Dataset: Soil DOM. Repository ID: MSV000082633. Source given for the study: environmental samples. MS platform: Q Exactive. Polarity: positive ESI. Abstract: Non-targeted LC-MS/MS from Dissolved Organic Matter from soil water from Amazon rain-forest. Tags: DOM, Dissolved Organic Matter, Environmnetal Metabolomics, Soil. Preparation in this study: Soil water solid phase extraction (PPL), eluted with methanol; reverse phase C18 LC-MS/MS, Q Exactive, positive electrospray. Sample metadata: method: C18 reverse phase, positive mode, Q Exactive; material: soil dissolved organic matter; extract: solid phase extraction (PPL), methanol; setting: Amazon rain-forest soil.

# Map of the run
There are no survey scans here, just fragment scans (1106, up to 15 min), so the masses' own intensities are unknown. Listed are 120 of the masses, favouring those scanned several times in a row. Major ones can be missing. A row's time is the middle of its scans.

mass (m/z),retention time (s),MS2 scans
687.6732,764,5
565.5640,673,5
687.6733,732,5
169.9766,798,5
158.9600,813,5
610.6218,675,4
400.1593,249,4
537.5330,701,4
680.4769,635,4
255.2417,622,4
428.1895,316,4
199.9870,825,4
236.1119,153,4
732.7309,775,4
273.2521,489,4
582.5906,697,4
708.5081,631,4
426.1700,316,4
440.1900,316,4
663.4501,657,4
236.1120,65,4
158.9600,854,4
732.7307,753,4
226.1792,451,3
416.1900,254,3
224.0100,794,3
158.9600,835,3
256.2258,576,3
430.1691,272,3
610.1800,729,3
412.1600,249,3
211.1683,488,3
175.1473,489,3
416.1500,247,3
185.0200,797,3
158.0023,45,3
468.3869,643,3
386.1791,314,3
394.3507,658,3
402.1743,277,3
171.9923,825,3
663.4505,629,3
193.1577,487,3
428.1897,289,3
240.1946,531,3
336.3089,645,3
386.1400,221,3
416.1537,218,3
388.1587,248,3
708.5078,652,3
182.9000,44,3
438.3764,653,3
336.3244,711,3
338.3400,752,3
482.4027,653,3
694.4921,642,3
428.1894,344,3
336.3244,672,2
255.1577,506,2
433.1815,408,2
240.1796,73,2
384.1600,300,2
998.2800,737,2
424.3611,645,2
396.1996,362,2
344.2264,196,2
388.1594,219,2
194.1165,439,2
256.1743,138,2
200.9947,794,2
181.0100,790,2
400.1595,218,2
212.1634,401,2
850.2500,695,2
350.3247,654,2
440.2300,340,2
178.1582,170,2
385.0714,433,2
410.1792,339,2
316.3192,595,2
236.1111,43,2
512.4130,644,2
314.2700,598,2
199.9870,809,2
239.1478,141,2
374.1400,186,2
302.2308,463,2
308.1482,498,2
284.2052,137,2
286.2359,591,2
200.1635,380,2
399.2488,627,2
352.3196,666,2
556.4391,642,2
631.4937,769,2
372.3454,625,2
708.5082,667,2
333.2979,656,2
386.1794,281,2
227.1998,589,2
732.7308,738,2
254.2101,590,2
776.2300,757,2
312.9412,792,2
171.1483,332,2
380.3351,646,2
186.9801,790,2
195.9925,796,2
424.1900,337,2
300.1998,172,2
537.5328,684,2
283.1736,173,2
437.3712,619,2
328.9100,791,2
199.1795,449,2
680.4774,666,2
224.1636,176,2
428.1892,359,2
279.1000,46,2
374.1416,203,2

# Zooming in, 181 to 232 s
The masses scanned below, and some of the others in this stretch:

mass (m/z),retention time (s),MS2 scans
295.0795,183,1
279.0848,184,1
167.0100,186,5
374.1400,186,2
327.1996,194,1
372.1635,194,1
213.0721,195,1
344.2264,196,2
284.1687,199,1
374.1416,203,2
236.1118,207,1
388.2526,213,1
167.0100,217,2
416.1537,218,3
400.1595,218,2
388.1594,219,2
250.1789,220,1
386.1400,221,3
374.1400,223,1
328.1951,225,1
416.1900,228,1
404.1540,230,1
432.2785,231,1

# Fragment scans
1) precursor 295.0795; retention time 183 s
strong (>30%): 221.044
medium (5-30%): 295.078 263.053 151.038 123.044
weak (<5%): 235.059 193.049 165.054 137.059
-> Ion formula C14H15O7+; adduct and structure open. Estimated probability 0.94.
Peak formulas, by exact mass: 295.078: C14H15O7+ (precursor) | 263.053: C13H11O6+ (CH4O lost) | 221.044: C11H9O5+ (C3H6O2 lost) | 151.038: C8H7O3+ | 123.044: C7H7O2+

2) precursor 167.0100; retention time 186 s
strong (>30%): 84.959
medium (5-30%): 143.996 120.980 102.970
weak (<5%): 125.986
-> Reads as calcium adduct ion (CaC3H8N2O2Na+). Estimated probability 0.86.

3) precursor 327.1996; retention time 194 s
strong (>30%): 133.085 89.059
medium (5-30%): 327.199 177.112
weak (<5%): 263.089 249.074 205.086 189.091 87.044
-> [M+H]+ of C14H30O8; a weak lead is heptaethylene glycol, OCCOCCOCCOCCOCCOCCOCCO or something close to it. Estimated probability 0.69.
Peak formulas, by exact mass: 327.199: C14H31O8+ (precursor) | 177.112: C8H17O4+ | 133.085: C6H13O3+ | 89.059: C4H9O2+
Structure candidates for C14H30O8 [M+H]+, most likely first: heptaethylene glycol, OCCOCCOCCOCCOCCOCCOCCO: 14% | none of these: 86%

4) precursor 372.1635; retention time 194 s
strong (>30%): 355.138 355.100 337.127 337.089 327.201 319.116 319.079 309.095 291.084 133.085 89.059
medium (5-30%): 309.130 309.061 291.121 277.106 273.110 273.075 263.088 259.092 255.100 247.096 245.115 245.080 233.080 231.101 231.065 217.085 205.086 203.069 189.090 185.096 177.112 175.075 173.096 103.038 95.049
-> Likely formula C17H22O8 ([M+NH4]+, ion C17H26NO8+). Estimated probability 0.97.
Peak formulas, by exact mass: 337.127: C17H21O7+ (H2O + NH3 lost) | 319.116: C17H19O6+ (2 H2O + NH3 lost) | 309.095: C15H17O7+ | 291.121: C16H19O5+ | 291.084: C15H15O6+ | 277.106: C15H17O5+ | 273.075: C15H13O5+ | 255.100: C16H15O3+ | 247.096: C14H15O4+ | 245.080: C14H13O4+ | 231.101: C14H15O3+ | 205.086: C12H13O3+ | 203.069: C12H11O3+ | 189.090: C12H13O2+ | 185.096: C13H13O+ | 177.112: C8H17O4+ | 175.075: C11H11O2+ | 173.096: C12H13O+ | 133.085: C6H13O3+ | 103.038: C4H7O3+ | 95.049: C6H7O+ | 89.059: C4H9O2+

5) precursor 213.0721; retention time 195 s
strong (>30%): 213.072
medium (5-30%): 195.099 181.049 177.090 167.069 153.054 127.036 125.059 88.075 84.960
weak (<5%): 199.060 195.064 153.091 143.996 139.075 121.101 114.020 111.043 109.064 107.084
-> No confident match or formula.

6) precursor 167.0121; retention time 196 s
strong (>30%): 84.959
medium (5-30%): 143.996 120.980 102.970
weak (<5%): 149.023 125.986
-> Reads as inorganic or metal-containing ion. Estimated probability 0.80.

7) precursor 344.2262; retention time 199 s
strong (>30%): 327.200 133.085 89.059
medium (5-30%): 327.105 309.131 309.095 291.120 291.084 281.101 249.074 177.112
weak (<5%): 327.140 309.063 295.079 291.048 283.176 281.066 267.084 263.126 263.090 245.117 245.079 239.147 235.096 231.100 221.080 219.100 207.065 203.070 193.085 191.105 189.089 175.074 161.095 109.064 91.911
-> Elutes with scan 3, and together they fit one molecule, C14H30O8, as [M+H]+ there and [M+NH4]+ here. Likely heptaethylene glycol, OCCOCCOCCOCCOCCOCCOCCO or a close isomer (C14H30O8, [M+NH4]+). Estimated probability 0.89.
Peak formulas, by exact mass: 327.200: C14H31O8+ (NH3 lost) | 177.112: C8H17O4+ | 133.085: C6H13O3+ | 89.059: C4H9O2+
Structure candidates for C14H30O8 [M+NH4]+, most likely first: heptaethylene glycol, OCCOCCOCCOCCOCCOCCOCCO: 14% | none of these: 86%

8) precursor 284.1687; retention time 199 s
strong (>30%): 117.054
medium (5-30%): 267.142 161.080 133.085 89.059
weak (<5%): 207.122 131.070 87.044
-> [M+NH4]+ of C11H22O7; best candidate, uncertain: COC(=O)COCCOCCOCCOCCO. Estimated probability 0.69.
Peak formulas, by exact mass: 267.142: C11H23O7+ (NH3 lost) | 133.085: C6H13O3+ | 117.054: C5H9O3+ | 89.059: C4H9O2+
Structure candidates for C11H22O7 [M+NH4]+, most likely first: COC(=O)COCCOCCOCCOCCO: 69% | none of these: 31%

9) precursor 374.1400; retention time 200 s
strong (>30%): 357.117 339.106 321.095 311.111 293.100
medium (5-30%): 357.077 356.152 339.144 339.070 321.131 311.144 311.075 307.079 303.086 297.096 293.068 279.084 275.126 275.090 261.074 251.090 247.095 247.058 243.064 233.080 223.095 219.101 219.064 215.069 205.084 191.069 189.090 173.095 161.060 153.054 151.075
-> Fragments with one fitting formula: 153.054 C8H9O3+, 151.075 C9H11O2+.

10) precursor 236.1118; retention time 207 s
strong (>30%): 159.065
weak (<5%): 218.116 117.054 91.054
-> Likely triacetin, CC(=O)OCC(COC(C)=O)OC(C)=O (C9H14O6, [M+NH4]+). Estimated probability 0.80.
Peak formulas, by exact mass: 159.065: C7H11O4+ (C2H7NO2 lost)
Structure candidates for C9H14O6 [M+NH4]+, most likely first: triacetin, CC(=O)OCC(COC(C)=O)OC(C)=O: 80% | 1,1-diacetyloxypropan-2-yl acetate, CC(=O)OC(C)C(OC(C)=O)OC(C)=O: 4% | none of these: 16%

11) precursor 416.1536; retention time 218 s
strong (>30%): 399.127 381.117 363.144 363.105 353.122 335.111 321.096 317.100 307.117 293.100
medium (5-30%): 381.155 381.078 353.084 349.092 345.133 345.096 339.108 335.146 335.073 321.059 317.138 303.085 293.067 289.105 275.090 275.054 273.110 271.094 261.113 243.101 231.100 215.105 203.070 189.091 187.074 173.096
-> Likely formula C18H22O10 ([M+NH4]+, ion C18H26NO10+). Estimated probability 0.94.
Peak formulas, by exact mass: 399.127: C18H23O10+ (NH3 lost) | 381.117: C18H21O9+ (H2O + NH3 lost) | 363.105: C18H19O8+ (2 H2O + NH3 lost) | 353.122: C17H21O8+ (CH5NO2 lost) | 353.084: C16H17O9+ | 345.096: C18H17O7+ | 335.111: C17H19O7+ | 321.096: C16H17O7+ | 321.059: C15H13O8+ | 317.100: C17H17O6+ | 307.117: C16H19O6+ | 303.085: C16H15O6+ | 293.100: C15H17O6+ | 289.105: C16H17O5+ | 275.090: C15H15O5+ | 273.110: C16H17O4+ | 271.094: C16H15O4+ | 243.101: C15H15O3+ | 231.100: C14H15O3+ | 215.105: C14H15O2+ | 203.070: C12H11O3+ | 189.091: C12H13O2+ | 187.074: C12H11O2+ | 173.096: C12H13O+

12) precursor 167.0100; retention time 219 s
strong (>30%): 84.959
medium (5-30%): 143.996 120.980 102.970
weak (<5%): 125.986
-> Reads as calcium adduct ion (CaC3H8N2O2Na+). Estimated probability 0.86.

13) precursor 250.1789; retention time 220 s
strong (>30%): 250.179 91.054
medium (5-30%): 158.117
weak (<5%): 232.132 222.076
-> Likely formula C15H24NO2 ([M]+, ion C15H24NO2+). Estimated probability 0.91.
Peak formulas, by exact mass: 250.179: C15H24NO2+ (precursor) | 158.117: C8H16NO2+ (C7H8 lost) | 91.054: C7H7+
Structure candidates, most likely first: C[N+](C)(CCCCCC(=O)O)Cc1ccccc1 as [M]+ (in silico): 21% | 8-(benzylamino)octanoic acid, O=C(O)CCCCCCCNCc1ccccc1 as [M+H]+: 3% | none of these: 76%

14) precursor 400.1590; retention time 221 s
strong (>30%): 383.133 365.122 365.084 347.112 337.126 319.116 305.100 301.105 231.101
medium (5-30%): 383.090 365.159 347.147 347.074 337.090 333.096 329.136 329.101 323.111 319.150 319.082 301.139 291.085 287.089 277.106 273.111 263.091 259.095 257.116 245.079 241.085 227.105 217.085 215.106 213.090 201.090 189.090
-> Likely formula C18H22O9 ([M+NH4]+, ion C18H26NO9+). Estimated probability 0.94.
Peak formulas, by exact mass: 383.133: C18H23O9+ (NH3 lost) | 365.122: C18H21O8+ (H2O + NH3 lost) | 347.112: C18H19O7+ (2 H2O + NH3 lost) | 337.126: C17H21O7+ (CH5NO2 lost) | 337.090: C16H17O8+ | 333.096: C17H17O7+ | 329.101: C18H17O6+ | 323.111: C16H19O7+ (C2H7NO2 lost) | 319.116: C17H19O6+ | 305.100: C16H17O6+ | 301.105: C17H17O5+ | 291.085: C15H15O6+ | 287.089: C16H15O5+ | 277.106: C15H17O5+ | 273.111: C16H17O4+ | 263.091: C14H15O5+ | 259.095: C15H15O4+ | 257.116: C16H17O3+ | 241.085: C15H13O3+ | 231.101: C14H15O3+ | 227.105: C15H15O2+ | 217.085: C13H13O3+ | 215.106: C14H15O2+ | 213.090: C14H13O2+ | 201.090: C13H13O2+ | 189.090: C12H13O2+

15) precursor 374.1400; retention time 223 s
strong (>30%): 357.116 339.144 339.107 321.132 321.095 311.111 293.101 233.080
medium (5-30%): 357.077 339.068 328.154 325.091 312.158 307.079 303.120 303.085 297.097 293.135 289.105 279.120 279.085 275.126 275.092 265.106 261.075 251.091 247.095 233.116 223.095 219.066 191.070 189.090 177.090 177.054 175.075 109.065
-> Fragments with one fitting formula: 109.065 C7H9O+.

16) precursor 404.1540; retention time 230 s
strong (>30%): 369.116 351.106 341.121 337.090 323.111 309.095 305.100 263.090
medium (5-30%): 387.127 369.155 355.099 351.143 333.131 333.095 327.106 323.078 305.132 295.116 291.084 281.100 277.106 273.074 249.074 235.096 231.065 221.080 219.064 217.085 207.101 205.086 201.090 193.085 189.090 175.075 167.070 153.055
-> Likely formula C17H22O10 ([M+NH4]+, ion C17H26NO10+). Estimated probability 0.96.
Peak formulas, by exact mass: 387.127: C17H23O10+ (NH3 lost) | 369.116: C17H21O9+ (H2O + NH3 lost) | 351.106: C17H19O8+ (2 H2O + NH3 lost) | 341.121: C16H21O8+ (CH5NO2 lost) | 337.090: C16H17O8+ | 333.095: C17H17O7+ | 327.106: C15H19O8+ (C2H7NO2 lost) | 323.111: C16H19O7+ | 309.095: C15H17O7+ | 305.100: C16H17O6+ | 295.116: C15H19O6+ | 281.100: C14H17O6+ | 277.106: C15H17O5+ | 273.074: C15H13O5+ | 263.090: C14H15O5+ | 235.096: C13H15O4+ | 221.080: C12H13O4+ | 219.064: C12H11O4+ | 217.085: C13H13O3+ | 207.101: C12H15O3+ | 205.086: C12H13O3+ | 201.090: C13H13O2+ | 193.085: C11H13O3+ | 189.090: C12H13O2+ | 175.075: C11H11O2+ | 167.070: C9H11O3+ | 153.055: C8H9O3+

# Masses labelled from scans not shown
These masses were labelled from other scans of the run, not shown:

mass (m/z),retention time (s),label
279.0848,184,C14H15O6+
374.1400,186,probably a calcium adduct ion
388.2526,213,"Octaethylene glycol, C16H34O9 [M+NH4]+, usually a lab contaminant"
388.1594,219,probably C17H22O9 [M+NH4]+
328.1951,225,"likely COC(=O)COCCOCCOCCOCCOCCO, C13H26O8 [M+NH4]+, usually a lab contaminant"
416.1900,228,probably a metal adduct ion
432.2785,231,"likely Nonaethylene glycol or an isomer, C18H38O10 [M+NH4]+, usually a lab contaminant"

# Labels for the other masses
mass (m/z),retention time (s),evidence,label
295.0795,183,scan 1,C14H15O7+
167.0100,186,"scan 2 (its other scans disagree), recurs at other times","probably a calcium adduct ion (perhaps background, or a peak's tail)"
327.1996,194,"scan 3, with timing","probably [M+H]+ of the molecule that gives 344.2264 (likely heptaethylene glycol or an isomer), usually a lab contaminant"
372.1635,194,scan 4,probably C17H22O8 [M+NH4]+
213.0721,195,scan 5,unlabelled
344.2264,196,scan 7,"likely heptaethylene glycol or an isomer, C14H30O8 [M+NH4]+, usually a lab contaminant"
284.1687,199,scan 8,"tentatively COC(=O)COCCOCCOCCOCCO, C11H22O7 [M+NH4]+, usually a lab contaminant"
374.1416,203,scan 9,unlabelled
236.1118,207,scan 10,"likely triacetin, C9H14O6 [M+NH4]+"
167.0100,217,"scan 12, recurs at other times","probably a calcium adduct ion (perhaps background, or a peak's tail)"
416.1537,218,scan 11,probably C18H22O10 [M+NH4]+
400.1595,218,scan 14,probably C18H22O9 [M+NH4]+
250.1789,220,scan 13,probably C15H24NO2 [M]+
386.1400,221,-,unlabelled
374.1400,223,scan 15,unlabelled
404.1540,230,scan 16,probably C17H22O10 [M+NH4]+

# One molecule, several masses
- At 196 s, 2 masses probably come from one molecule, likely heptaethylene glycol or an isomer (C14H30O8), usually a lab contaminant: 344.2264 [M+NH4]+ and 327.1996 [M+H]+.